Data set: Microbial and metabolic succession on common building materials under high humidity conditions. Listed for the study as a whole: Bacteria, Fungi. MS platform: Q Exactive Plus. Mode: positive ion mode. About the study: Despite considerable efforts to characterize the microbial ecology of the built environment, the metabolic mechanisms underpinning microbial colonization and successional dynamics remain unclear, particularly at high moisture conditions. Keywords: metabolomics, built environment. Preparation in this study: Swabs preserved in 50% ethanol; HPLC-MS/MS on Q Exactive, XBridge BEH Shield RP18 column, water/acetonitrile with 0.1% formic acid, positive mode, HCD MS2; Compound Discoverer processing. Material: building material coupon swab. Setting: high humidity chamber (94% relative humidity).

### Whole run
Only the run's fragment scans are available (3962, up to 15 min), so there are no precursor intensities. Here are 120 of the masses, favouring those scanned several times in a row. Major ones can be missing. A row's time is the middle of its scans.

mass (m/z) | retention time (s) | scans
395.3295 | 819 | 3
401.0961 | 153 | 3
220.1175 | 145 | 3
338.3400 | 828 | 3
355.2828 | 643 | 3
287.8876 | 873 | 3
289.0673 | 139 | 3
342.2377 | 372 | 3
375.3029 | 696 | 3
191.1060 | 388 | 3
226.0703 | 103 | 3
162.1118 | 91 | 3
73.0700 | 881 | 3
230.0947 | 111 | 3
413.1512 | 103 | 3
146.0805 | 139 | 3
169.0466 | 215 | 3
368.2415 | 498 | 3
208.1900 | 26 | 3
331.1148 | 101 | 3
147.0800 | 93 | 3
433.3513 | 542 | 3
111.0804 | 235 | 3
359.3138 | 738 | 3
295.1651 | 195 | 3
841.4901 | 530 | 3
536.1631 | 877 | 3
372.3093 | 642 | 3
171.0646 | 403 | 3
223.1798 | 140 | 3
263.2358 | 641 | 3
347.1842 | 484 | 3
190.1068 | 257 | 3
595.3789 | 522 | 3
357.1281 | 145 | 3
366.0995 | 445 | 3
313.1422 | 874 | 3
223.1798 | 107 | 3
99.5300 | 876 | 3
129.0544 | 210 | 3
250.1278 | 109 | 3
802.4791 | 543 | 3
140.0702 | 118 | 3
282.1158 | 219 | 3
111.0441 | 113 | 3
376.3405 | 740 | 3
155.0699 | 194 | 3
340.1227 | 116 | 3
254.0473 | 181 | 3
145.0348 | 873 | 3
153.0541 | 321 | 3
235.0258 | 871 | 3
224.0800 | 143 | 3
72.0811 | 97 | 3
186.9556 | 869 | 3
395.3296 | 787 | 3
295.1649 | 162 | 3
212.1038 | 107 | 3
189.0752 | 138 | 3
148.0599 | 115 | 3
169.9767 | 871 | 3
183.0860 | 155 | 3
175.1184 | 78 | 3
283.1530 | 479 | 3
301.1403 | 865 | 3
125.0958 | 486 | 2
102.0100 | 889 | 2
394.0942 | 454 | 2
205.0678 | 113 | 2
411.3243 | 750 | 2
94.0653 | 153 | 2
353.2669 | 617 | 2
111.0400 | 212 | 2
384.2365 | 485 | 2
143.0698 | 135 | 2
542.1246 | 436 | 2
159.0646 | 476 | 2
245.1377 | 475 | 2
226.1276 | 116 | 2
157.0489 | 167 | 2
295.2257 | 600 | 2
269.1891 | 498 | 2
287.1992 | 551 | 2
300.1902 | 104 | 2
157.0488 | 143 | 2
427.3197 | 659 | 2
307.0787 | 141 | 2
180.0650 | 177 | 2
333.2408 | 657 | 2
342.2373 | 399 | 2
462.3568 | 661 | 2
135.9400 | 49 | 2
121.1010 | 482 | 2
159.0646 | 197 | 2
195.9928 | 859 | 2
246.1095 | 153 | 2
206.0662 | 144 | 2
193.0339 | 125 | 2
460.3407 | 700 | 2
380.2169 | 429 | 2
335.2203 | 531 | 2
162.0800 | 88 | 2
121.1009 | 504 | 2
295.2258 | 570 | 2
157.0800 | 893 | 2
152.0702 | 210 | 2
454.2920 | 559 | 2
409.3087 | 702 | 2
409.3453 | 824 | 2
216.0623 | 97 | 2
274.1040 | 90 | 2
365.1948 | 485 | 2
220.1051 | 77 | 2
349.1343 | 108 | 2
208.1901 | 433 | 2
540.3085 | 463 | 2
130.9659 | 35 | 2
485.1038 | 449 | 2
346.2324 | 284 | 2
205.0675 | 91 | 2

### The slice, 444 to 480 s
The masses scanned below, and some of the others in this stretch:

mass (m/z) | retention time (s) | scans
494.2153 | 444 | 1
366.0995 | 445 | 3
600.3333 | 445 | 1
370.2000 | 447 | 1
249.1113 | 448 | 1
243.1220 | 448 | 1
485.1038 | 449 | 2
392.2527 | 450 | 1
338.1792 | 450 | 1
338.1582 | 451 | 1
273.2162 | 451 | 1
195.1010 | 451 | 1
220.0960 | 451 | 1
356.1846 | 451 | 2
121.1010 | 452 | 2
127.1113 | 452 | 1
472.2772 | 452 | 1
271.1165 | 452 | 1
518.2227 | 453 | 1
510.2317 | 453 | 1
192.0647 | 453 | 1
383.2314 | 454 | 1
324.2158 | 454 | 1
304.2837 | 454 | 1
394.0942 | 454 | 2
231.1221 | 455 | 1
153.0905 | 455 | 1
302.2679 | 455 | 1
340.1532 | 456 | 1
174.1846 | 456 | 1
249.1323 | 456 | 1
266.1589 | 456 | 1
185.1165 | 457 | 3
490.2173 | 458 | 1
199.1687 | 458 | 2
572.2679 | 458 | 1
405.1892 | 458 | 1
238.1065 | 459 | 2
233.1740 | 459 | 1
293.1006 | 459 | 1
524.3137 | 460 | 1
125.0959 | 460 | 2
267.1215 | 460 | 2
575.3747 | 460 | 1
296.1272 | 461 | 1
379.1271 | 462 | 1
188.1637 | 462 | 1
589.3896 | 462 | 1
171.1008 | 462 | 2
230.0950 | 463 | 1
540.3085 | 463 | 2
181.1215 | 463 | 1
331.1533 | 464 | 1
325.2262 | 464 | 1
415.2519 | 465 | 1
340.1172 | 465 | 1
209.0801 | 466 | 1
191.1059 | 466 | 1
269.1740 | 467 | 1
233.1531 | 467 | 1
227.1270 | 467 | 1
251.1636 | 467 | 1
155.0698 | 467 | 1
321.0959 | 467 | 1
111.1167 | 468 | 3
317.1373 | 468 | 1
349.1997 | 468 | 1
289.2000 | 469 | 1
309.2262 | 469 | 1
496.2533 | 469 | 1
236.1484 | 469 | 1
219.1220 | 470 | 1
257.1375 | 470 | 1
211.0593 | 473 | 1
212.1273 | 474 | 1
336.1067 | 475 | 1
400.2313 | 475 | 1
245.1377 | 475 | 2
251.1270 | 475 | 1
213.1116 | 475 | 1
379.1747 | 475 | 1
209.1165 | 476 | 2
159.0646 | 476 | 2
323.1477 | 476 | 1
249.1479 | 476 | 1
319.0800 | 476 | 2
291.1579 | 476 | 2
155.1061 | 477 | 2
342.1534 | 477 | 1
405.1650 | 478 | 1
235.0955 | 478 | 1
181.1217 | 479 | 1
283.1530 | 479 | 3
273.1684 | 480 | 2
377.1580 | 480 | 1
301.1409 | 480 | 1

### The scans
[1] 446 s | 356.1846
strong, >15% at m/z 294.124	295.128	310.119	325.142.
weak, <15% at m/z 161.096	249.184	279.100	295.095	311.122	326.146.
Glaucine, C21H25NO4, [M+H]+, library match (level 2). SMILES COc1cc2c(cc1OC)-c1c(OC)c(OC)cc3c1C(C2)N(C)CC3.
Assigned peaks: 325.142 C20H21O4+ (loss of CH5N) | 310.119 C19H18O4+• | 294.124 C19H18O3+• | 279.100 C18H15O3+

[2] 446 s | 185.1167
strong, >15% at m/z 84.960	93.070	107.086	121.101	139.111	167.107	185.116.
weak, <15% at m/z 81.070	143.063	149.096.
Likely formula C10H16O3 ([M+H]+, ion C10H17O3+). (p = 0.82).
Assigned peaks: 185.116 C10H17O3+ precursor | 167.107 C10H15O2+ (loss of H2O) | 149.096 C10H13O+ (loss of 2 H2O) | 139.111 C9H15O+ (loss of CH2O2) | 121.101 C9H13+ (loss of CH2O2 + H2O) | 107.086 C8H11+ (loss of C2H6O3) | 93.070 C7H9+ (loss of C3H8O3) | 81.070 C6H9+

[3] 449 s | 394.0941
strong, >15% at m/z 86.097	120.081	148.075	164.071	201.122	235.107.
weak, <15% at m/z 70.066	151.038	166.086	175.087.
Low-mass fragments fit 120.081 C8H10N+, 86.097 C5H12N+, 70.066 C4H8N+. Possible markers: 120.081 (phenylalanine immonium), 86.097 (leucine or isoleucine immonium). Candidate ion formulas, none certain: C21H17ClN3O3+ 0.26.

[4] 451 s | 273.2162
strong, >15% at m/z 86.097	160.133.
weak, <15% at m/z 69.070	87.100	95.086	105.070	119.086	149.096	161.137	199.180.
Likely formula C14H28N2O3 ([M+H]+, ion C14H29N2O3+). (p = 0.98). Class: Carboxylic acids and derivatives.
Assigned peaks: 160.133 C8H18NO2+ | 86.097 C5H12N+

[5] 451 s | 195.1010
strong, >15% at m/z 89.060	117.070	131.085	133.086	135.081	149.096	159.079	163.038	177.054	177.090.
Ion formula C11H15O3+; adduct and structure open. May be an in-source fragment. (p = 1.00).
Assigned peaks: 177.090 C11H13O2+ (loss of H2O) | 159.079 C11H11O+ (loss of 2 H2O) | 149.096 C10H13O+ (loss of CH2O2) | 135.081 C9H11O+ (loss of C2H4O2) | 131.085 C10H11+ (loss of CH2O2 + H2O) | 117.070 C9H9+ (loss of C2H6O3)

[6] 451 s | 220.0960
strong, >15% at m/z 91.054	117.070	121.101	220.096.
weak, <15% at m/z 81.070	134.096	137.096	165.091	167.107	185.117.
Ion formula C12H14NO3+; adduct and structure open. (p = 1.00).
Assigned peaks: 220.096 C12H14NO3+ precursor | 165.091 C10H13O2+ (loss of C2HNO) | 137.096 C9H13O+ (loss of C3HNO2) | 134.096 C9H12N+ (loss of C3H2O3) | 121.101 C9H13+ (loss of C3HNO3) | 117.070 C9H9+ | 91.054 C7H7+ | 81.070 C6H9+

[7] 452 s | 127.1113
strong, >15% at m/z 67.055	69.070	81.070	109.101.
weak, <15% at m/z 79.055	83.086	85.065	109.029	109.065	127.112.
Likely formula C8H14O ([M+H]+, ion C8H15O+). (p = 0.86).
Assigned peaks: 127.112 C8H15O+ precursor | 109.101 C8H13+ (loss of H2O) | 85.065 C5H9O+ (loss of C3H6) | 83.086 C6H11+ (loss of C2H4O) | 81.070 C6H9+ (loss of C2H6O) | 79.055 C6H7+ | 69.070 C5H9+ (loss of C3H6O) | 67.055 C5H7+ (loss of C3H8O)

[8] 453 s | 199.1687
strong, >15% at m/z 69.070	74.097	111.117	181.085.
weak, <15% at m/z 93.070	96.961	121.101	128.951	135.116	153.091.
Likely formula C12H22O2 ([M+H]+, ion C12H23O2+). (p = 0.86).
Assigned peaks: 135.116 C10H15+ | 121.101 C9H13+ | 111.117 C8H15+ (loss of C4H8O2) | 93.070 C7H9+ | 69.070 C5H9+

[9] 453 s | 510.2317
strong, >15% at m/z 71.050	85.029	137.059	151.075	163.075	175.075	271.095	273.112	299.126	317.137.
Ion formula C25H36NO10+; adduct and structure open. (p = 0.99). Class: 2-arylbenzofuran flavonoids.
Assigned peaks: 299.126 C18H19O4+ | 273.112 C16H17O4+ | 271.095 C16H15O4+ | 175.075 C11H11O2+ | 163.075 C10H11O2+ | 151.075 C9H11O2+ | 137.059 C8H9O2+ | 85.029 C4H5O2+ | 71.050 C4H7O+

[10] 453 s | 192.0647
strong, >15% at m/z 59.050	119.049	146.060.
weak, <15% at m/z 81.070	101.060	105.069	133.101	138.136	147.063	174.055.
Ion formula C10H10NO3+; adduct and structure open. (p = 0.99).
Assigned peaks: 174.055 C10H8NO2+ (loss of H2O) | 146.060 C9H8NO+ (loss of CH2O2) | 119.049 C8H7O+ (loss of C2H3NO2)

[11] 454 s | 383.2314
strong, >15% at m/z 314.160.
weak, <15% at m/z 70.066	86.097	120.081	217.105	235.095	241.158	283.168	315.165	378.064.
Ion formula probably C23H31N2O3+. A better scan would help confirm this.

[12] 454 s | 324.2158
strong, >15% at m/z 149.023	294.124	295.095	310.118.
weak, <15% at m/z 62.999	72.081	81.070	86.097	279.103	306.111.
Likely formula C18H26O4 ([M+NH4]+, ion C18H30NO4+). Some main peaks are unassigned, so the spectrum may be mixed.

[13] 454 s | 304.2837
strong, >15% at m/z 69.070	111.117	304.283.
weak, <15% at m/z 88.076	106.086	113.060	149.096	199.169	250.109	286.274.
Ion formula C17H38NO3+; adduct and structure open. (p = 1.00).
Assigned peaks: 304.283 C17H38NO3+ precursor | 286.274 C17H36NO2+ (loss of H2O) | 111.117 C8H15+ | 69.070 C5H9+

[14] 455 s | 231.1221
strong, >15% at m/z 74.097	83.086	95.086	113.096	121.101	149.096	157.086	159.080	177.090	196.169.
Ion formula C11H19O5+; adduct and structure open. (p = 1.00).
Assigned peaks: 177.090 C11H13O2+ (loss of 3 H2O) | 159.080 C11H11O+ | 157.086 C8H13O3+ (loss of C3H6O2) | 149.096 C10H13O+ | 121.101 C9H13+ | 113.096 C7H13O+ | 95.086 C7H11+ | 83.086 C6H11+

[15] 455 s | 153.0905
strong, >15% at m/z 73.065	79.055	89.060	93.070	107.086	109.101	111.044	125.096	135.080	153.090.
Ion formula C9H13O2+; adduct and structure open. (p = 1.00).
Assigned peaks: 153.090 C9H13O2+ precursor | 135.080 C9H11O+ (loss of H2O) | 125.096 C8H13O+ (loss of CO) | 111.044 C6H7O2+ (loss of C3H6) | 109.101 C8H13+ (loss of CO2) | 107.086 C8H11+ (loss of CH2O2) | 93.070 C7H9+ (loss of C2H4O2) | 79.055 C6H7+ (loss of C3H6O2) | 73.065 C4H9O+ (loss of C5H4O)

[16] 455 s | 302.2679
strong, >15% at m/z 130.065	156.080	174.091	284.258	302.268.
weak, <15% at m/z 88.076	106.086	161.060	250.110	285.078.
Ion formula probably C17H36NO3+.

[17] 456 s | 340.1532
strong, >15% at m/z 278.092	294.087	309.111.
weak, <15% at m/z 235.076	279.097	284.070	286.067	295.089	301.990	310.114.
Ion formula C20H22NO4+; adduct and structure open. (p = 1.00). Class: Aporphines.
Assigned peaks: 309.111 C19H17O4+ (loss of CH5N) | 294.087 C18H14O4+• | 278.092 C18H14O3+• | 235.076 C16H11O2+

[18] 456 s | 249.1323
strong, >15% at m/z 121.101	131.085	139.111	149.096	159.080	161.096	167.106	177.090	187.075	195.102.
[M+H]+ of C11H20O6; a weak lead is 2,3-dihydroxyundecanedioic acid, O=C(O)CCCCCCCC(O)C(O)C(=O)O or something close to it. (p = 0.50).
Assigned peaks: 195.102 C11H15O3+ (loss of 3 H2O) | 177.090 C11H13O2+ | 167.106 C10H15O2+ | 159.080 C11H11O+ | 149.096 C10H13O+ | 139.111 C9H15O+ | 131.085 C10H11+ | 121.101 C9H13+
Chance of each structure for C11H20O6 [M+H]+: 2,3-dihydroxyundecanedioic acid, O=C(O)CCCCCCCC(O)C(O)C(=O)O (0.15) | other (0.85)

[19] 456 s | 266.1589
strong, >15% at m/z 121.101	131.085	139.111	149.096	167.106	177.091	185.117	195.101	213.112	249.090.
Elutes with scan 18, and together they fit one molecule, C11H20O6, as [M+H]+ there and [M+NH4]+ here. That would make the ion C11H24NO6+.
Assigned peaks: 213.112 C11H17O4+ (loss of 2 H2O + NH3) | 195.101 C11H15O3+ | 185.117 C10H17O3+ | 177.091 C11H13O2+ | 167.106 C10H15O2+ | 149.096 C10H13O+ | 139.111 C9H15O+ | 131.085 C10H11+ | 121.101 C9H13+
Chance of each structure for C11H20O6 [M+NH4]+: 2,3-dihydroxyundecanedioic acid, O=C(O)CCCCCCCC(O)C(O)C(=O)O (0.23) | other (0.77)

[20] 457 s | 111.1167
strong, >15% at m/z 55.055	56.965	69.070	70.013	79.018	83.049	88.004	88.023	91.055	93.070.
Ion formula C8H15+; adduct and structure open. A better scan would help confirm this. Some main peaks are unassigned, so the spectrum may be mixed.

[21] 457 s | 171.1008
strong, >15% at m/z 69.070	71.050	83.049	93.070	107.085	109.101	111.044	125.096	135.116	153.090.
Likely formula C9H14O3 ([M+H]+, ion C9H15O3+). (p = 0.81).
Assigned peaks: 153.090 C9H13O2+ (loss of H2O) | 125.096 C8H13O+ (loss of CH2O2) | 111.044 C6H7O2+ (loss of C3H8O) | 109.101 C8H13+ (loss of CH2O3) | 107.085 C8H11+ (loss of CH2O2 + H2O) | 93.070 C7H9+ (loss of C2H6O3) | 83.049 C5H7O+ (loss of C4H8O2) | 71.050 C4H7O+ | 69.070 C5H9+
Chance of each structure for C9H14O3 [M+H]+: 4-hydroxybut-2-enyl 2-methylbut-2-enoate, CC=C(C)C(=O)OCC=CCO (0.11) | other (0.89)

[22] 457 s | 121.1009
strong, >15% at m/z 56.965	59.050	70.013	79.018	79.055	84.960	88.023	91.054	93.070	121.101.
Ion formula C9H13+; adduct and structure open. A better scan would help confirm this. Some main peaks are unassigned, so the spectrum may be mixed.

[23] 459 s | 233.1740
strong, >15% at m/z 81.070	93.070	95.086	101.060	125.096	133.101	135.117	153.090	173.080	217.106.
Likely formula C12H24O4 ([M+H]+, ion C12H25O4+). (p = 0.91).
Assigned peaks: 153.090 C9H13O2+ | 135.117 C10H15+ | 133.101 C10H13+ | 125.096 C8H13O+ | 101.060 C5H9O2+ | 95.086 C7H11+ | 93.070 C7H9+ | 81.070 C6H9+

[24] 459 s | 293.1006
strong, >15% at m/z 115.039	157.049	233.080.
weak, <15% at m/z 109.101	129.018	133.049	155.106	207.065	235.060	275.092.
Likely formula C15H16O6 ([M+H]+, ion C15H17O6+). (p = 0.95).
Assigned peaks: 275.092 C15H15O5+ (loss of H2O) | 235.060 C12H11O5+ (loss of C3H6O) | 233.080 C13H13O4+ (loss of C2H4O2) | 207.065 C11H11O4+ (loss of C4H6O2) | 157.049 C7H9O4+ | 133.049 C5H9O4+ | 129.018 C5H5O4+ | 115.039 C5H7O3+ | 109.101 C8H13+

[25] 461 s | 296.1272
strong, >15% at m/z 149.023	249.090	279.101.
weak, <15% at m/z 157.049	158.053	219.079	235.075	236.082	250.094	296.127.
Ion formula probably C18H18NO3+. (p = 0.84).
Assigned peaks: 296.127 C18H18NO3+ precursor | 279.101 C18H15O3+ (loss of NH3) | 249.090 C17H13O2+ (loss of CH5NO) | 235.075 C16H11O2+ (loss of C2H7NO) | 149.023 C8H5O3+

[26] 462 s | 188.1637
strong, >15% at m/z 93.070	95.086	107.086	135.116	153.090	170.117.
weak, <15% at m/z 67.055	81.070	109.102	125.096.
Likely formula C10H18O2 ([M+NH4]+, ion C10H22NO2+). (p = 0.91).
Assigned peaks: 135.116 C10H15+ (loss of 2 H2O + NH3) | 125.096 C8H13O+ | 109.102 C8H13+ | 107.086 C8H11+ | 95.086 C7H11+ | 93.070 C7H9+ | 81.070 C6H9+ | 67.055 C5H7+
Chance of each structure for C10H18O2 [M+NH4]+: 2-exo-hydroxy-1,8-cineole, CC1(C)OC2(C)CCC1CC2O (0.11) | Sobrerol, CC1=CCC(C(C)(C)O)CC1O (0.11) | other (0.78)

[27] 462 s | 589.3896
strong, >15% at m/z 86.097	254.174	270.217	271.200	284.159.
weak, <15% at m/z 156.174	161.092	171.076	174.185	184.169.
Likely formula C27H52N6O8 ([M+H]+, ion C27H53N6O8+). (p = 0.90).
Assigned peaks: 284.159 C13H22N3O4+ | 270.217 C14H28N3O2+ | 254.174 C14H24NO3+ | 184.169 C11H22NO+ | 174.185 C10H24NO+ | 171.076 C7H11N2O3+ | 161.092 C6H13N2O3+ | 156.174 C10H22N+ | 86.097 C5H12N+

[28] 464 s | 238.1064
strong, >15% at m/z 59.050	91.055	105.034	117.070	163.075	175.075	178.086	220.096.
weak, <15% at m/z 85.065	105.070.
Ion formula C12H16NO4+; adduct and structure open. (p = 1.00).
Assigned peaks: 220.096 C12H14NO3+ (loss of H2O) | 178.086 C10H12NO2+ (loss of C2H4O2) | 175.075 C11H11O2+ (loss of CH5NO2) | 163.075 C10H11O2+ (loss of C2H5NO2) | 117.070 C9H9+ | 105.070 C8H9+ | 105.034 C7H5O+ | 91.055 C7H7+ | 85.065 C5H9O+ | 59.050 C3H7O+

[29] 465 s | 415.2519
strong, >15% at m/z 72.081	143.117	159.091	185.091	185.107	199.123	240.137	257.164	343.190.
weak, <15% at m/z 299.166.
Low-mass fragments fit 159.091 C10H11N2+, 72.081 C4H10N+. Possible markers: 159.091 (tryptophan immonium).

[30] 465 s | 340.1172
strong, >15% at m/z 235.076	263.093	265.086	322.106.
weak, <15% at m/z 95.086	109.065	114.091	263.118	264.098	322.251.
Likely formula C19H17NO5 ([M+H]+, ion C19H18NO5+). (p = 0.86).
Assigned peaks: 322.106 C19H16NO4+ (loss of H2O) | 265.086 C17H13O3+ (loss of C2H5NO2) | 263.093 C17H13NO2+• | 235.076 C16H11O2+ | 109.065 C7H9O+ | 95.086 C7H11+
Chance of each structure for C19H17NO5 [M+H]+: COC(=O)N1CCc2cc3c(c4c2C1C(O)c1ccccc1-4)OCO3 (in silico) (0.11) | COc1ccc2c(c1)C(O)C1c3c(cc4c(c3-2)OCO4)CCN1C=O (in silico) (0.03) | other (0.86)

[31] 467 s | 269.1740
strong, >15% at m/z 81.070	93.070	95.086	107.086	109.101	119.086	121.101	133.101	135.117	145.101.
Likely formula C15H24O4 ([M+H]+, ion C15H25O4+). (p = 0.85).
Assigned peaks: 145.101 C11H13+ | 135.117 C10H15+ | 133.101 C10H13+ | 121.101 C9H13+ | 119.086 C9H11+ | 109.101 C8H13+ | 107.086 C8H11+ | 95.086 C7H11+ | 93.070 C7H9+ | 81.070 C6H9+

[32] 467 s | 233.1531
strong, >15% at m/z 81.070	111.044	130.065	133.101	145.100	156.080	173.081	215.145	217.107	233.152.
Elutes with scan 31, and together they fit one molecule, C15H24O4, as [M+H]+ there and [M+H-2H2O]+ here. The ion is then C15H21O2+.
Assigned peaks: 233.152 C15H21O2+ precursor | 145.100 C11H13+ (loss of C4H8O2) | 133.101 C10H13+ | 111.044 C6H7O2+ | 81.070 C6H9+

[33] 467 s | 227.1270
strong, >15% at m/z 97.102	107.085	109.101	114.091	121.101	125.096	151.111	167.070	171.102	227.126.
Likely formula C12H18O4 ([M+H]+, ion C12H19O4+). (p = 0.73).
Assigned peaks: 227.126 C12H19O4+ precursor | 171.102 C9H15O3+ (loss of C3H4O) | 167.070 C9H11O3+ (loss of C3H8O) | 151.111 C10H15O+ (loss of C2H4O3) | 125.096 C8H13O+ | 121.101 C9H13+ | 109.101 C8H13+ | 107.085 C8H11+ | 97.102 C7H13+
Chance of each structure for C12H18O4 [M+H]+: C#CCOC(=O)CCCCCCCC(=O)O (in silico) (0.13) | other (0.87)

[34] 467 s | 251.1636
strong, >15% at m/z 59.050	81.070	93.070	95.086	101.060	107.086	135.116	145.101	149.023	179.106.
Elutes with scan 31, and together they fit one molecule, C15H24O4, as [M+H]+ there and [M+H-H2O]+ here. So this ion is probably C15H23O3+.
Assigned peaks: 179.106 C11H15O2+ (loss of C4H8O) | 145.101 C11H13+ | 135.116 C10H15+ | 107.086 C8H11+ | 101.060 C5H9O2+ | 95.086 C7H11+ | 93.070 C7H9+ | 81.070 C6H9+ | 59.050 C3H7O+

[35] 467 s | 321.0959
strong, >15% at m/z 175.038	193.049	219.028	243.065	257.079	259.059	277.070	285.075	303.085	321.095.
Likely formula C16H16O7 ([M+H]+, ion C16H17O7+). (p = 0.98).
Assigned peaks: 321.095 C16H17O7+ precursor | 303.085 C16H15O6+ (loss of H2O) | 285.075 C16H13O5+ (loss of 2 H2O) | 277.070 C14H13O6+ (loss of C2H4O) | 259.059 C14H11O5+ (loss of C2H6O2) | 243.065 C14H11O4+ (loss of C2H6O3) | 219.028 C11H7O5+ | 193.049 C10H9O4+ | 175.038 C10H7O3+

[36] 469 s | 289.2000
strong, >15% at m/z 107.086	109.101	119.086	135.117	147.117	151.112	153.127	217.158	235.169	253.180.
Likely formula C15H28O5 ([M+H]+, ion C15H29O5+). (p = 0.91).
Assigned peaks: 253.180 C15H25O3+ (loss of 2 H2O) | 235.169 C15H23O2+ (loss of 3 H2O) | 217.158 C15H21O+ | 153.127 C10H17O+ | 151.112 C10H15O+ | 147.117 C11H15+ | 135.117 C10H15+ | 119.086 C9H11+ | 109.101 C8H13+ | 107.086 C8H11+

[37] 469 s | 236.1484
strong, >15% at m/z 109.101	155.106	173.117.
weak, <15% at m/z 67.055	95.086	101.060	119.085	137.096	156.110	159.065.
[M+NH4]+ of C10H18O5; best candidate, uncertain: 2-Hydroxydecanedioic acid, O=C(O)CCCCCCCC(O)C(=O)O. (p = 0.51).
Assigned peaks: 173.117 C9H17O3+ (loss of CH5NO2) | 159.065 C7H11O4+ | 155.106 C9H15O2+ | 137.096 C9H13O+ | 119.085 C9H11+ | 109.101 C8H13+ | 95.086 C7H11+ | 67.055 C5H7+
Chance of each structure for C10H18O5 [M+NH4]+: 2-Hydroxydecanedioic acid, O=C(O)CCCCCCCC(O)C(=O)O (0.51) | other (0.49)

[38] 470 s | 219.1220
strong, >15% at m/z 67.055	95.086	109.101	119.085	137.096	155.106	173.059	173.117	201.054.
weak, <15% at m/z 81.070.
Appears at about the same time as scan 37, and together they fit one molecule, C10H18O5, as [M+NH4]+ there and [M+H]+ here. The ion is then C10H19O5+.
Assigned peaks: 173.117 C9H17O3+ (loss of CH2O2) | 155.106 C9H15O2+ (loss of CH2O2 + H2O) | 137.096 C9H13O+ | 119.085 C9H11+ | 109.101 C8H13+ | 95.086 C7H11+ | 81.070 C6H9+ | 67.055 C5H7+
Chance of each structure for C10H18O5 [M+H]+: 2-Hydroxydecanedioic acid, O=C(O)CCCCCCCC(O)C(=O)O (0.44) | other (0.56)

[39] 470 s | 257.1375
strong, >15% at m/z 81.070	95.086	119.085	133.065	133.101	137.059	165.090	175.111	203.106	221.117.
Likely formula C13H20O5 ([M+H]+, ion C13H21O5+). (p = 0.92).
Assigned peaks: 221.117 C13H17O3+ (loss of 2 H2O) | 203.106 C13H15O2+ (loss of 3 H2O) | 175.111 C12H15O+ | 165.090 C10H13O2+ (loss of C3H8O3) | 137.059 C8H9O2+ | 133.101 C10H13+ | 133.065 C9H9O+ | 119.085 C9H11+ | 95.086 C7H11+ | 81.070 C6H9+

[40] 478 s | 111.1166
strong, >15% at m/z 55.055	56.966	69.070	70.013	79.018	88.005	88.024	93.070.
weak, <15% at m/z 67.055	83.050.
Ion formula C8H15+; adduct and structure open. A better scan would help confirm this.

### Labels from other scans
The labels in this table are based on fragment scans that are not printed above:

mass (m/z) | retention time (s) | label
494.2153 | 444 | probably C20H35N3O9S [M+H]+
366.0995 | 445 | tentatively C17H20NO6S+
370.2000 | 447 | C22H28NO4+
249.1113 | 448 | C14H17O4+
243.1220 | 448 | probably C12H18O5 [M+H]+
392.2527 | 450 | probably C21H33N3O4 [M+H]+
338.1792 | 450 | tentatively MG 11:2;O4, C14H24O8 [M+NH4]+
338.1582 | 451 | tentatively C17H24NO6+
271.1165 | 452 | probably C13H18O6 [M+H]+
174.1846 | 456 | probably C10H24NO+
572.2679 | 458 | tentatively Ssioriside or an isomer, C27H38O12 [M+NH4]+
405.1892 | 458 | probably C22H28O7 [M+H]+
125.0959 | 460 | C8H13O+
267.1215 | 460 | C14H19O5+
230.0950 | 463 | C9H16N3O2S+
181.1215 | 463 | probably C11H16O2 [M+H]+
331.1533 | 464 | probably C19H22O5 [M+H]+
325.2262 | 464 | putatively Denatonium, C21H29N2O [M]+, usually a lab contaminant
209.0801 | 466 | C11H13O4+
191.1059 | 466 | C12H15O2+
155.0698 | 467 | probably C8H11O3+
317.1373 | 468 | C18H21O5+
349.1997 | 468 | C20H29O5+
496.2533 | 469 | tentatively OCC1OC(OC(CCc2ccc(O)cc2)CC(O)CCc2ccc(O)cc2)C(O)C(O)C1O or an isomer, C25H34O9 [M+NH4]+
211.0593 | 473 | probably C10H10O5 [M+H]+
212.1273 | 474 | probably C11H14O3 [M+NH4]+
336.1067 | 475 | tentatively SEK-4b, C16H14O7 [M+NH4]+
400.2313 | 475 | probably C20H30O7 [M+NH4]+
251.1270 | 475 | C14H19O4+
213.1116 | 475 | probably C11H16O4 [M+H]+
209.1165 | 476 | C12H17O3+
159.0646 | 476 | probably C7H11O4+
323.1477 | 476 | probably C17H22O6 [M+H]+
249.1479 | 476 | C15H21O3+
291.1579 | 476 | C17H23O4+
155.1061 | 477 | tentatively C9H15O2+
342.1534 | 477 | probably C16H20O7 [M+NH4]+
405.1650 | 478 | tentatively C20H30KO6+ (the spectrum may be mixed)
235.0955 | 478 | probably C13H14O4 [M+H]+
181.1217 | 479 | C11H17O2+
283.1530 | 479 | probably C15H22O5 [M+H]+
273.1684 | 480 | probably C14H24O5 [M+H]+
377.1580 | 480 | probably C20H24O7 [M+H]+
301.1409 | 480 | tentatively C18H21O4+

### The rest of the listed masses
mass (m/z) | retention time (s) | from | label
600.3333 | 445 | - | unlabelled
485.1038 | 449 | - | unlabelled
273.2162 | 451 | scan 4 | probably C14H28N2O3 [M+H]+
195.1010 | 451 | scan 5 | C11H15O3+
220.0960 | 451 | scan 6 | C12H14NO3+
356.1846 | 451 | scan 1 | putatively Glaucine, C21H25NO4 [M+H]+
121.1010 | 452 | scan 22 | probably C9H13+ (the spectrum may be mixed)
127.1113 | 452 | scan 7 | probably C8H14O [M+H]+
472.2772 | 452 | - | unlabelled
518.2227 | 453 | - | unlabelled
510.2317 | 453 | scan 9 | C25H36NO10+
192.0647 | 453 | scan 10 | C10H10NO3+
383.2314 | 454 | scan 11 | tentatively C23H31N2O3+
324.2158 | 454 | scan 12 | probably C18H26O4 [M+NH4]+ (the spectrum may be mixed)
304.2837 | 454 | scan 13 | C17H38NO3+
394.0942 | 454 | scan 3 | unlabelled
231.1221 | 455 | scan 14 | C11H19O5+
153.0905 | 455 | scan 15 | C9H13O2+
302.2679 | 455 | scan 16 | tentatively C17H36NO3+
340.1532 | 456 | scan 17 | C20H22NO4+
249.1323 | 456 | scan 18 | tentatively 2,3-dihydroxyundecanedioic acid or an isomer, C11H20O6 [M+H]+
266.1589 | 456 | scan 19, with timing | probably [M+NH4]+ of the molecule that gives 249.1323 (tentatively 2,3-dihydroxyundecanedioic acid or an isomer)
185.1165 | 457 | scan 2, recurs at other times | probably C10H16O3 [M+H]+ (perhaps background, or a peak's tail)
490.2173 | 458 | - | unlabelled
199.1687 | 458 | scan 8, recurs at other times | probably C12H22O2 [M+H]+ (perhaps background, or a peak's tail)
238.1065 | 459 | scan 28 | C12H16NO4+
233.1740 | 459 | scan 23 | probably C12H24O4 [M+H]+
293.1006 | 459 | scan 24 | probably C15H16O6 [M+H]+
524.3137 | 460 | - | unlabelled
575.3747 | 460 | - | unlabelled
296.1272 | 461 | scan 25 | tentatively C18H18NO3+
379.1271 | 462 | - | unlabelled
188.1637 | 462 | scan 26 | probably C10H18O2 [M+NH4]+
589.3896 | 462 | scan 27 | probably C27H52N6O8 [M+H]+
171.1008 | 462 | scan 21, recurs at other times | probably C9H14O3 [M+H]+ (perhaps background, or a peak's tail)
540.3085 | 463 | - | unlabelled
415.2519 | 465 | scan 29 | unlabelled
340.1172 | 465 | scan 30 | probably C19H17NO5 [M+H]+
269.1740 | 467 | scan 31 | probably C15H24O4 [M+H]+
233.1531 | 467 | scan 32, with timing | probably [M+H-2H2O]+ of the molecule that gives 269.1740 (C15H24O4)
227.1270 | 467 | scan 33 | probably C12H18O4 [M+H]+
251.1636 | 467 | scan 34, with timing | probably [M+H-H2O]+ of the molecule that gives 269.1740 (C15H24O4)
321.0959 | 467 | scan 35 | probably C16H16O7 [M+H]+
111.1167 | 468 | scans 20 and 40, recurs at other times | probably C8H15+ (the spectrum may be mixed) (perhaps background, or a peak's tail)
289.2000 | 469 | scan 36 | probably C15H28O5 [M+H]+
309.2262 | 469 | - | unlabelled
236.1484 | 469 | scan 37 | tentatively 2-Hydroxydecanedioic acid, C10H18O5 [M+NH4]+
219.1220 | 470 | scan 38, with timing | probably [M+H]+ of the molecule that gives 236.1484 (tentatively 2-Hydroxydecanedioic acid)
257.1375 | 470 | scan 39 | probably C13H20O5 [M+H]+
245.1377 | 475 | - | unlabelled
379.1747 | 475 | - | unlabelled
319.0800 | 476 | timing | probably [M+H]+ of the molecule that gives 336.1067 (tentatively SEK-4b)

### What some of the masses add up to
- At 456 s, 2 masses probably come from one molecule, tentatively 2,3-dihydroxyundecanedioic acid or an isomer (C11H20O6): 249.1323 [M+H]+ and 266.1589 [M+NH4]+.
- At 467 s, 3 masses probably come from one molecule, C15H24O4: 269.1740 [M+H]+, 251.1636 [M+H-H2O]+ and 233.1531 [M+H-2H2O]+.
- At 469 s, 2 masses probably come from one molecule, tentatively 2-Hydroxydecanedioic acid (C10H18O5): 236.1484 [M+NH4]+ and 219.1220 [M+H]+.
- At 475 s, 2 masses probably come from one molecule, tentatively SEK-4b (C16H14O7): 336.1067 [M+NH4]+ and 319.0800 [M+H]+.